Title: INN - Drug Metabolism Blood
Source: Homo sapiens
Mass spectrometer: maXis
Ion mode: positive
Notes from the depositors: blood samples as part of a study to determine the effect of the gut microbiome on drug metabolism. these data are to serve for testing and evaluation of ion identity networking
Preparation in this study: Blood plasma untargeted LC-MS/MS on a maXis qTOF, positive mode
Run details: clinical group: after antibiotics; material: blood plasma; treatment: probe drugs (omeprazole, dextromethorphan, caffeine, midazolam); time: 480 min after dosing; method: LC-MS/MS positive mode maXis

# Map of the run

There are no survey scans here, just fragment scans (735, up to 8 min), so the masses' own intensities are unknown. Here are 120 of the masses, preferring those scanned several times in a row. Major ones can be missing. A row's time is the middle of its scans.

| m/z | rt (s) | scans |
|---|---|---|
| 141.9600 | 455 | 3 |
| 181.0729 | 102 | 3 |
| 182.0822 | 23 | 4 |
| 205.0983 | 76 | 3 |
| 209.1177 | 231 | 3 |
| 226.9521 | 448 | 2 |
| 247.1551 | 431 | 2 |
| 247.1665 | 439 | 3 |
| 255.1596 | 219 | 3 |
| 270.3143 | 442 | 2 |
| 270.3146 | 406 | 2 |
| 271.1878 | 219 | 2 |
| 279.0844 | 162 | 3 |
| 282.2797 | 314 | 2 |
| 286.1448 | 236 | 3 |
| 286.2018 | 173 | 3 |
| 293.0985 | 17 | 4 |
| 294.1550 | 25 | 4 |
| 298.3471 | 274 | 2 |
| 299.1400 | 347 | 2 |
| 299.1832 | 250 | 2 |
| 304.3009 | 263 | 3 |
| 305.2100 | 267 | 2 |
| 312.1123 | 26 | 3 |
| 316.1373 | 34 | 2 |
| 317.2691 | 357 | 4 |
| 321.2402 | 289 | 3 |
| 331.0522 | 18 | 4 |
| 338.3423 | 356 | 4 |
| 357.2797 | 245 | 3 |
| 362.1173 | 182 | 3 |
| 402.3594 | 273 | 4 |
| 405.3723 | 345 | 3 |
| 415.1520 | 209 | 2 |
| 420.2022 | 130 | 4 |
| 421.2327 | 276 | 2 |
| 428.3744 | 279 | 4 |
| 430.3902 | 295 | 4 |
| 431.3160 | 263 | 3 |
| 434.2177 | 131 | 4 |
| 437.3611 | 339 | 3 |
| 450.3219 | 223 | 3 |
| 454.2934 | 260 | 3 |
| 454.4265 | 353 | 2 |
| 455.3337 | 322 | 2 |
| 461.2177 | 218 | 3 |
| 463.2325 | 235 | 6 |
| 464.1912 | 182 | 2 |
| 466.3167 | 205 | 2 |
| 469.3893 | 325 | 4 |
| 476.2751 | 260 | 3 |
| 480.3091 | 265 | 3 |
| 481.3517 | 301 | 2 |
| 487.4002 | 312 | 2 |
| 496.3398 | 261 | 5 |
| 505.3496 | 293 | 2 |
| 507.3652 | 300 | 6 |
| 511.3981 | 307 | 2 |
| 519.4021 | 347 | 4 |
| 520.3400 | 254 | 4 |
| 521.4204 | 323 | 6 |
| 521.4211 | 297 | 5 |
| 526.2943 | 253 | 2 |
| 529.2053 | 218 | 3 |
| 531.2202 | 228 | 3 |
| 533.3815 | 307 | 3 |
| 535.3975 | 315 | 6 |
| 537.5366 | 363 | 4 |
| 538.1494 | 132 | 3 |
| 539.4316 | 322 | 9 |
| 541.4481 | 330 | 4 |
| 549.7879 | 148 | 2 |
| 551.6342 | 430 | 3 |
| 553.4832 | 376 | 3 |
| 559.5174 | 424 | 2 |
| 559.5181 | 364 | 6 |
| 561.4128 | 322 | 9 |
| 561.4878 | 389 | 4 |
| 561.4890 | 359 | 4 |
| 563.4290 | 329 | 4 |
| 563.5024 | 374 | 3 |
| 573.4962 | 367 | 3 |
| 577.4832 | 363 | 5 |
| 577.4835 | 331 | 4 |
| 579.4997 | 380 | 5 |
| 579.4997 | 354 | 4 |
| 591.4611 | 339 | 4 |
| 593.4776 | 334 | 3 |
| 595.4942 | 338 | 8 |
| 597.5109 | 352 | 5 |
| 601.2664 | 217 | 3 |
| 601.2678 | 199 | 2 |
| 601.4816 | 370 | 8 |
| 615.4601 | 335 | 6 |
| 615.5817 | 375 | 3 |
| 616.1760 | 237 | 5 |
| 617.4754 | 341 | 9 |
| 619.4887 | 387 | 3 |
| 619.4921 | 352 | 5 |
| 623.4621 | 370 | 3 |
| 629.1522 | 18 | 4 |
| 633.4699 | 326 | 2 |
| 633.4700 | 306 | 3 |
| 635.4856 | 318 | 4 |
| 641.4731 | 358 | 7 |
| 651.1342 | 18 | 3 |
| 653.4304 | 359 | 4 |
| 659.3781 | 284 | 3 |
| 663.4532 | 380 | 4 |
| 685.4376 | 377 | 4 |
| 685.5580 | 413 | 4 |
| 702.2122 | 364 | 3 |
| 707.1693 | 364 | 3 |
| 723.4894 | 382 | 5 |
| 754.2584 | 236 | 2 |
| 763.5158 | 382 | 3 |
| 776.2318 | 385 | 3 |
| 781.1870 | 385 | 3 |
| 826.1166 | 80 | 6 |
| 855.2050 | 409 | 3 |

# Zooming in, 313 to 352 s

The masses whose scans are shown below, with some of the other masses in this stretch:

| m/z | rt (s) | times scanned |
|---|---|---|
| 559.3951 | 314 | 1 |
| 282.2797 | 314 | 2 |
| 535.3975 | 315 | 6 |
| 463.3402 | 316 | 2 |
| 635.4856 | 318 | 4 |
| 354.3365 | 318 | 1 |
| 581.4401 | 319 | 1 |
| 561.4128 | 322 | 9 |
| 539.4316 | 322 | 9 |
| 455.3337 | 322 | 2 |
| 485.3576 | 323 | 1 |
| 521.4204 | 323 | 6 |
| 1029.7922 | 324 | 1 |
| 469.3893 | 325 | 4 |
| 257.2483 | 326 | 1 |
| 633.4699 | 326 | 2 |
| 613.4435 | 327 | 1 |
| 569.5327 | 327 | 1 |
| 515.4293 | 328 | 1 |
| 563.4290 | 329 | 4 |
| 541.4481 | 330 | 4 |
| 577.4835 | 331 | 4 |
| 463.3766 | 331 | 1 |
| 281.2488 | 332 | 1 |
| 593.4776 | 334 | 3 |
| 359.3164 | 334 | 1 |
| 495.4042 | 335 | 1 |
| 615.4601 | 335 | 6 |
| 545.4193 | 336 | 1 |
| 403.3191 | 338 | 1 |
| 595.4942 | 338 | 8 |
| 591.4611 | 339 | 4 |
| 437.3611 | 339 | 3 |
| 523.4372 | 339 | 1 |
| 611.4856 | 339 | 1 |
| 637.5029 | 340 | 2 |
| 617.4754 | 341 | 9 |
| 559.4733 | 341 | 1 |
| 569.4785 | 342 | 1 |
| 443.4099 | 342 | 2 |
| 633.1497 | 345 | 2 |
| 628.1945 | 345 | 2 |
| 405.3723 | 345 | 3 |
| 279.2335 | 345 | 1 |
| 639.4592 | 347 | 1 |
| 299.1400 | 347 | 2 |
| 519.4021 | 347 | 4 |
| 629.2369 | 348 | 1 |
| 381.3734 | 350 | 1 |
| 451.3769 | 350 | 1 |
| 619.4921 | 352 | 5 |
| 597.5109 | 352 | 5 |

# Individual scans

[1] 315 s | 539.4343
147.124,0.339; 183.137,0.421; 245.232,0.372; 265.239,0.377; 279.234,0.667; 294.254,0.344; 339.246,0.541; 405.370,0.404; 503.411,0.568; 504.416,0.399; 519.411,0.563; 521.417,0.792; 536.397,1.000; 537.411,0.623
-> Best ion formula, uncertain: C32H59O6+. A better scan would help confirm this. Much of the strong signal is not assigned to this ion.

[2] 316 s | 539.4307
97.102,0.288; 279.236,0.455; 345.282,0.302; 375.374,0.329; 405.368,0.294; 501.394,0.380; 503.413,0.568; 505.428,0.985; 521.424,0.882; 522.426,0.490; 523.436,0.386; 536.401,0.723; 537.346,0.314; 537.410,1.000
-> Best ion formula, uncertain: C32H59O6+. A better scan would help confirm this.

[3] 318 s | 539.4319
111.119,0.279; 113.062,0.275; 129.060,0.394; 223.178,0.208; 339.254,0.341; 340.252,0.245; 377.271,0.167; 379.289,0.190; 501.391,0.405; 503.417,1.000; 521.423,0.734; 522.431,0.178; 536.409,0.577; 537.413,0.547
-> Best ion formula, uncertain: C32H59O6+. A better scan would help confirm this.

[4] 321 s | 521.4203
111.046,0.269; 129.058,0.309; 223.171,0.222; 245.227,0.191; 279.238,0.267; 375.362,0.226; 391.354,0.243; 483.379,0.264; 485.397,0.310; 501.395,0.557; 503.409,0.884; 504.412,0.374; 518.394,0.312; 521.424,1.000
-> Best ion formula, uncertain: C32H57O5+. A better scan would help confirm this.

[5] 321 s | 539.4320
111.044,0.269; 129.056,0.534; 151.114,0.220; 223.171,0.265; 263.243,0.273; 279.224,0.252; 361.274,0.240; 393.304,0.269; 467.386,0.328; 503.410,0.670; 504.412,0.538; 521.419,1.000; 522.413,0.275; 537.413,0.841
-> Best ion formula, uncertain: C32H59O6+. A better scan would help confirm this. Confidence 0.76.
Annotated peaks: 521.419 C32H57O5+ | 503.410 C32H55O4+ | 467.386 C32H51O2+ | 393.304 C24H41O4+ | 223.171 C14H23O2+ | 151.114 C10H15O+ | 111.044 C6H7O2+

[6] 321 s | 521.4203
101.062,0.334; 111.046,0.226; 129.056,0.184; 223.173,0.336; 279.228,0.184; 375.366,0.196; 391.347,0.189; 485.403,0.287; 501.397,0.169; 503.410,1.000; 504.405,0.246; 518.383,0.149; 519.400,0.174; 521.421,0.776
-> Best ion formula, uncertain: C32H57O5+. A better scan would help confirm this.

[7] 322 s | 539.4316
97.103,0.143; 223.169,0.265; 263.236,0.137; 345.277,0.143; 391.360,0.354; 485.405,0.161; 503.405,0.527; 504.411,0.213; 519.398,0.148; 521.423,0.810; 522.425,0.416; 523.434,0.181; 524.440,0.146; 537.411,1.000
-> Best ion formula, uncertain: C32H59O6+. Confidence 0.72.
Annotated peaks: 521.423 C32H57O5+ | 503.405 C32H55O4+ | 391.360 C26H47O2+ | 263.236 C18H31O+ | 223.169 C14H23O2+ | 97.103 C7H13+

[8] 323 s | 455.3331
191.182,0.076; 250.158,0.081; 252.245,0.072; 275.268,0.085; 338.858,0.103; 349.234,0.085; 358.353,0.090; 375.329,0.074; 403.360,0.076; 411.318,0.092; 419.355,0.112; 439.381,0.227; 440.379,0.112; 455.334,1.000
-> Best ion formula, uncertain: C24H48NaO6+. Another ion of the same compound would help confirm this.

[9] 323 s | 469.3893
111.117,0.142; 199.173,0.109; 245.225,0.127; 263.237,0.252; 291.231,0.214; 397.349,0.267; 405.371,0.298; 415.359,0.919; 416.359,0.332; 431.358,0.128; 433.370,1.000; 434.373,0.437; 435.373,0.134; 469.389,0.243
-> Best ion formula, uncertain: C28H53O5+. Confidence 0.80.
Annotated peaks: 469.389 C28H53O5+ precursor | 433.370 C28H49O3+ | 415.359 C28H47O2+ | 405.371 C27H49O2+ | 397.349 C28H45O+ | 263.237 C18H31O+ | 245.225 C18H29+ | 111.117 C8H15+

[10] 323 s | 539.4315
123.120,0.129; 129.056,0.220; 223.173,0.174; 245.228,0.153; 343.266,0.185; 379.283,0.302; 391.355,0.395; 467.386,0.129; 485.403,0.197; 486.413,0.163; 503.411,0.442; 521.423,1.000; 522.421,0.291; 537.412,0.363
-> Best ion formula, uncertain: C32H59O6+. Confidence 0.55.
Annotated peaks: 521.423 C32H57O5+ | 503.411 C32H55O4+ | 485.403 C32H53O3+ | 467.386 C32H51O2+ | 391.355 C26H47O2+ | 379.283 C23H39O4+ | 245.228 C18H29+ | 129.056 C6H9O3+

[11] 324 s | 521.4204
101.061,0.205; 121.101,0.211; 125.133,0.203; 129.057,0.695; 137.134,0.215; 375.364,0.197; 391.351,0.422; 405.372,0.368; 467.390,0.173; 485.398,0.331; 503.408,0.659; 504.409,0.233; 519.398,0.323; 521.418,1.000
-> Best ion formula, uncertain: C32H57O5+. A better scan would help confirm this.

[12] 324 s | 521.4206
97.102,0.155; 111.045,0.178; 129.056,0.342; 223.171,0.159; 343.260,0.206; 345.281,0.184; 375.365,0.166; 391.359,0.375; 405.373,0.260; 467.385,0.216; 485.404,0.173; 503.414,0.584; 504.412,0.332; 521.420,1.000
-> Best ion formula, uncertain: C32H57O5+. A better scan would help confirm this. Confidence 0.72.
Annotated peaks: 521.420 C32H57O5+ precursor | 503.414 C32H55O4+ | 485.404 C32H53O3+ | 467.385 C32H51O2+ | 405.373 C27H49O2+ | 391.359 C26H47O2+ | 375.365 C26H47O+ | 345.281 C23H37O2+ | 223.171 C14H23O2+ | 111.045 C6H7O2+ | 97.102 C7H13+

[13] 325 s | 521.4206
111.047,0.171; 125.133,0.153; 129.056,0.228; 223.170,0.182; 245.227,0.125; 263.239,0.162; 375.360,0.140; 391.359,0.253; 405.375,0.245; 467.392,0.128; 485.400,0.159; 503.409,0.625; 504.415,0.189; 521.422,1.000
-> Best ion formula, uncertain: C32H57O5+. A better scan would help confirm this. Confidence 0.76.
Annotated peaks: 521.422 C32H57O5+ precursor | 503.409 C32H55O4+ | 485.400 C32H53O3+ | 467.392 C32H51O2+ | 405.375 C27H49O2+ | 391.359 C26H47O2+ | 375.360 C26H47O+ | 263.239 C18H31O+ | 245.227 C18H29+ | 223.170 C14H23O2+ | 125.133 C9H17+

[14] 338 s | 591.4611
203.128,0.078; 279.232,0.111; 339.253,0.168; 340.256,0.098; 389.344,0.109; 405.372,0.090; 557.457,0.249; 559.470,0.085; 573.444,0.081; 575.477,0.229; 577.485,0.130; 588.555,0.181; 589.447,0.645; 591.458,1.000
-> Best ion formula, uncertain: C36H63O6+. Another ion of the same compound would help confirm this.

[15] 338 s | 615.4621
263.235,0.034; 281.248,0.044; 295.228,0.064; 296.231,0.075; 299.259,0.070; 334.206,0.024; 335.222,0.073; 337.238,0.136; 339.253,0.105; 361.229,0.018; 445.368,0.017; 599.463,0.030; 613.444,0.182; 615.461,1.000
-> C36H64NaO6+; most likely C36H64O6 as [M+Na]+. No structure assigned. A better scan would help confirm this. Confidence 0.79.
Annotated peaks: 615.461 C36H64NaO6+ precursor | 299.259 C18H35O3+ | 295.228 C18H31O3+

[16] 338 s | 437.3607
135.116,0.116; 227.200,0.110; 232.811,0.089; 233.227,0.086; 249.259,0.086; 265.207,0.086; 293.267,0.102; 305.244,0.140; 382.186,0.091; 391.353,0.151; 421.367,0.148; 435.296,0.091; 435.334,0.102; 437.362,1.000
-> Best ion formula, uncertain: C27H49O4+. A better scan would help confirm this.

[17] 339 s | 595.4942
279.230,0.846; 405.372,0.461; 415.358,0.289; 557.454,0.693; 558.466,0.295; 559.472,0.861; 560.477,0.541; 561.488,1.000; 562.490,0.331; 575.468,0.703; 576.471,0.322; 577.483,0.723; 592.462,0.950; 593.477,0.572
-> Best ion formula, uncertain: C36H67O6+. Confidence 0.89.
Annotated peaks: 577.483 C36H65O5+ | 559.472 C36H63O4+ | 405.372 C27H49O2+ | 279.230 C18H31O2+

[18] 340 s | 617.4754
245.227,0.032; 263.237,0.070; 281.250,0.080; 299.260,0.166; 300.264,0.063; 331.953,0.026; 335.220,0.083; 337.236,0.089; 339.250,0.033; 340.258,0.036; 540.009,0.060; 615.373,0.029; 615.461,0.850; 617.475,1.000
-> Best ion formula, uncertain: C36H66NaO6+. A better scan would help confirm this.

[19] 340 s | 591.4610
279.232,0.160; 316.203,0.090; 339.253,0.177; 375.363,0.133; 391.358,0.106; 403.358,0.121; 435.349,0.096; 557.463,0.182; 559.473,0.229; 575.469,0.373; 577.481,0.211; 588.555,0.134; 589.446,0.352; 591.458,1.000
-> Best ion formula, uncertain: C36H63O6+. Another ion of the same compound would help confirm this.

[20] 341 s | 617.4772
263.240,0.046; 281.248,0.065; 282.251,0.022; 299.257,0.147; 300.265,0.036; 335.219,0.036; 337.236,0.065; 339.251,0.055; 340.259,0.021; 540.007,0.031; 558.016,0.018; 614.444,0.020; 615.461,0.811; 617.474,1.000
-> Best ion formula, uncertain: C36H66NaO6+. A better scan would help confirm this.

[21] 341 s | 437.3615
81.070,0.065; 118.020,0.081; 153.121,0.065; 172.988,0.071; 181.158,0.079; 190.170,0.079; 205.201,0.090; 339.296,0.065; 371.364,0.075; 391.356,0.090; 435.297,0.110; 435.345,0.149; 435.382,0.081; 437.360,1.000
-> Best ion formula, uncertain: C27H49O4+. A better scan would help confirm this.

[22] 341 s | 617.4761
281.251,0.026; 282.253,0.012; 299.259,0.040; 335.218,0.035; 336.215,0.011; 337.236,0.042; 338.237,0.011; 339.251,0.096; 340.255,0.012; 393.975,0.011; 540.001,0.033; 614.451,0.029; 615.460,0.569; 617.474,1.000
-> C36H66NaO6+; most likely C36H66O6 as [M+Na]+. No structure assigned.

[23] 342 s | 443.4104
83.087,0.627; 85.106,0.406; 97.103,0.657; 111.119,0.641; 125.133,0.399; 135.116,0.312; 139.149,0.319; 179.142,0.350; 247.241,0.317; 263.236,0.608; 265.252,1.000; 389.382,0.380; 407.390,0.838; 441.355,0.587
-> Best ion formula, uncertain: C27H55O4+. A better scan would help confirm this. Confidence 0.78.
Annotated peaks: 407.390 C27H51O2+ | 389.382 C27H49O+ | 179.142 C12H19O+ | 139.149 C10H19+ | 135.116 C10H15+ | 125.133 C9H17+ | 97.103 C7H13+ | 83.087 C6H11+

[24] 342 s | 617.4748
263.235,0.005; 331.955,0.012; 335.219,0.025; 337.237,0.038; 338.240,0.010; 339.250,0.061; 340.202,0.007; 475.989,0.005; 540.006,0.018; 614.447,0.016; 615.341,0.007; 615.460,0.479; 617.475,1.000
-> C36H66NaO6+; most likely C36H66O6 as [M+Na]+. No structure assigned.

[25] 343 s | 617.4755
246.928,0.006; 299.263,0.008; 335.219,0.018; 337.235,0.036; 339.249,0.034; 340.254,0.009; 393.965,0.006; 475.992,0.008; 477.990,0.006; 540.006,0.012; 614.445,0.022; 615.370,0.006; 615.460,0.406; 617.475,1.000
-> C36H66NaO6+; most likely C36H66O6 as [M+Na]+. No structure assigned.

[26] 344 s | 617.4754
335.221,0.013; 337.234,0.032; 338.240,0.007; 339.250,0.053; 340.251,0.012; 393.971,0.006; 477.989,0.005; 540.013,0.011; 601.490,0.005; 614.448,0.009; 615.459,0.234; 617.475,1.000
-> C36H66NaO6+; most likely C36H66O6 as [M+Na]+. No structure assigned.

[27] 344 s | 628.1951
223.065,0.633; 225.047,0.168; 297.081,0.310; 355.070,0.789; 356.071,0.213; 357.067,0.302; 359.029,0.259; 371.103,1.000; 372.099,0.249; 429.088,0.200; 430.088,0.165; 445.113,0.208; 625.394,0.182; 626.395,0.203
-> Reads as siloxane background ion. Confidence 0.95.

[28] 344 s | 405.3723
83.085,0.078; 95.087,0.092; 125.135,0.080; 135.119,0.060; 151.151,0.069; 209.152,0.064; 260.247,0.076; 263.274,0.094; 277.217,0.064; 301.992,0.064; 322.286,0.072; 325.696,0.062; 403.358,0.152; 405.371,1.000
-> Candidate ion formulas, none certain: C27H49O2+, score 0.53. If C27H49O2+: fragment formulas: 277.217 C18H29O2+, 263.274 C19H35+, 209.152 C13H21O2+, 95.087 C7H11+, 83.085 C6H11+.

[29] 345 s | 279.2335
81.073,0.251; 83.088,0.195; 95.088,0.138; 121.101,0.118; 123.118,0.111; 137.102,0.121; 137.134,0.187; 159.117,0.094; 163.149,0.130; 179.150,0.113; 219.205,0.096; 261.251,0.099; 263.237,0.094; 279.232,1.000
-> Best ion formula, uncertain: C18H31O2+.

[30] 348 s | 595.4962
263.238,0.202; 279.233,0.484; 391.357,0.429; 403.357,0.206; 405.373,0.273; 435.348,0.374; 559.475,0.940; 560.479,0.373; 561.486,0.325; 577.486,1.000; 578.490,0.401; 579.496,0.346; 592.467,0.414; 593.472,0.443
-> Appears at about the same time as scan 22, and together they fit one molecule, C36H66O6, as [M+Na]+ there and [M+H]+ here. So this ion is probably C36H67O6+.
Annotated peaks: 577.486 C36H65O5+ | 559.475 C36H63O4+ | 435.348 C27H47O4+ | 405.373 C27H49O2+ | 403.357 C27H47O2+ | 391.357 C26H47O2+ | 279.233 C18H31O2+ | 263.238 C18H31O+

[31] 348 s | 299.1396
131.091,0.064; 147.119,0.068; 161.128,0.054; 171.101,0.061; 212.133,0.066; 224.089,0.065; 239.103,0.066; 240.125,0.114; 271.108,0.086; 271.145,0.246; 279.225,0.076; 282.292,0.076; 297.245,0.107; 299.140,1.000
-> Ion formula C17H19N2O3+; adduct and structure open. A better scan would help confirm this.

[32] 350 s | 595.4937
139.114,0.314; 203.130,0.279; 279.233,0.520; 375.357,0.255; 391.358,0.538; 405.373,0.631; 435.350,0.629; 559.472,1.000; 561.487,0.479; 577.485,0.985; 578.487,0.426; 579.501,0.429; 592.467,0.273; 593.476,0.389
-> Appears at about the same time as scan 22, and together they fit one molecule, C36H66O6, as [M+Na]+ there and [M+H]+ here. So this ion is probably C36H67O6+.
Annotated peaks: 577.485 C36H65O5+ | 559.472 C36H63O4+ | 435.350 C27H47O4+ | 405.373 C27H49O2+ | 391.358 C26H47O2+ | 279.233 C18H31O2+ | 203.130 C10H19O4+

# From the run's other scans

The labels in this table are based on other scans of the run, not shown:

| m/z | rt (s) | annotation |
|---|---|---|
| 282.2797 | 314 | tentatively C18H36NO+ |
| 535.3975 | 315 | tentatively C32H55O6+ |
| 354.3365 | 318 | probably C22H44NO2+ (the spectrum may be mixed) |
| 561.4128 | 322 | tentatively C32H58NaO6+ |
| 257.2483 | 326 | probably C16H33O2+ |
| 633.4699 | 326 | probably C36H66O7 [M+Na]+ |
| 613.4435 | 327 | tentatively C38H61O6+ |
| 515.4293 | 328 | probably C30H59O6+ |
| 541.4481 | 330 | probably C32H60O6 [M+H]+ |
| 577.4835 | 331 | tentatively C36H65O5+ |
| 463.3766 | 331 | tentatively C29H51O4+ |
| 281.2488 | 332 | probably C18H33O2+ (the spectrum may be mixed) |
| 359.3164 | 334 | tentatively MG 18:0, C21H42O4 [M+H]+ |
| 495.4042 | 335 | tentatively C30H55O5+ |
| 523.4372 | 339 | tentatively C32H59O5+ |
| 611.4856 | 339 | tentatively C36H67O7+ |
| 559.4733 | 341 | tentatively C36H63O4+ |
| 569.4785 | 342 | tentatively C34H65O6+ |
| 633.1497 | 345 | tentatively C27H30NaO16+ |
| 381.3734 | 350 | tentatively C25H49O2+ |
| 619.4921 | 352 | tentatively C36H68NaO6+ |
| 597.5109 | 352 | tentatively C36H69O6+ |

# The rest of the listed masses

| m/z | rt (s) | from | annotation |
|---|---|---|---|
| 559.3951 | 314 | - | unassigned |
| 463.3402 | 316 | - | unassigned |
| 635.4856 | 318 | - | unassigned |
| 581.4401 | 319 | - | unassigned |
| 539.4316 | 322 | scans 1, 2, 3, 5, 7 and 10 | tentatively C32H59O6+ (the spectrum may be mixed) |
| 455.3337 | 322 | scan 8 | tentatively C24H48NaO6+ |
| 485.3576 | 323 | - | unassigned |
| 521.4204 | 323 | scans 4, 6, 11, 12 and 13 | tentatively C32H57O5+ |
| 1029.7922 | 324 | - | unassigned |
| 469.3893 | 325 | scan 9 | tentatively C28H53O5+ |
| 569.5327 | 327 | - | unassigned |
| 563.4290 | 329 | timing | probably [M+Na]+ of the molecule that gives 541.4481 (C32H60O6) |
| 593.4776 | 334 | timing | probably [M+H]+ of the molecule that gives 615.4601 (C36H64O6) |
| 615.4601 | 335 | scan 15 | probably C36H64O6 [M+Na]+ |
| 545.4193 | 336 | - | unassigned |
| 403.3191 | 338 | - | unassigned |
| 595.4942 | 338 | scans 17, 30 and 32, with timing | probably [M+H]+ of the molecule that gives 617.4754 (C36H66O6) |
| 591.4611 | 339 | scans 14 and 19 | tentatively C36H63O6+ |
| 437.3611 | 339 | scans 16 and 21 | tentatively C27H49O4+ |
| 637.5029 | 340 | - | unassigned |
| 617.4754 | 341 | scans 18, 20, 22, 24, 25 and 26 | probably C36H66O6 [M+Na]+ |
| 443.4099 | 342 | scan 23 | tentatively C27H55O4+ |
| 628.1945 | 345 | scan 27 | probably a siloxane background ion |
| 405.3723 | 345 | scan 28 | unassigned |
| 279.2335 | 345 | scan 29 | tentatively C18H31O2+ |
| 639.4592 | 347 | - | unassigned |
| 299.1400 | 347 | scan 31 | probably C17H19N2O3+ |
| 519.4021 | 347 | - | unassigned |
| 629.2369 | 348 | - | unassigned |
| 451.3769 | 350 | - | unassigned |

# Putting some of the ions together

- At 330 s, 2 masses probably come from one molecule, C32H60O6: 541.4481 [M+H]+ and 563.4290 [M+Na]+.
- At 335 s, 2 masses probably come from one molecule, C36H64O6: 615.4601 [M+Na]+ and 593.4776 [M+H]+.
- At 341 s, 2 masses probably come from one molecule, C36H66O6: 617.4754 [M+Na]+ and 595.4942 [M+H]+.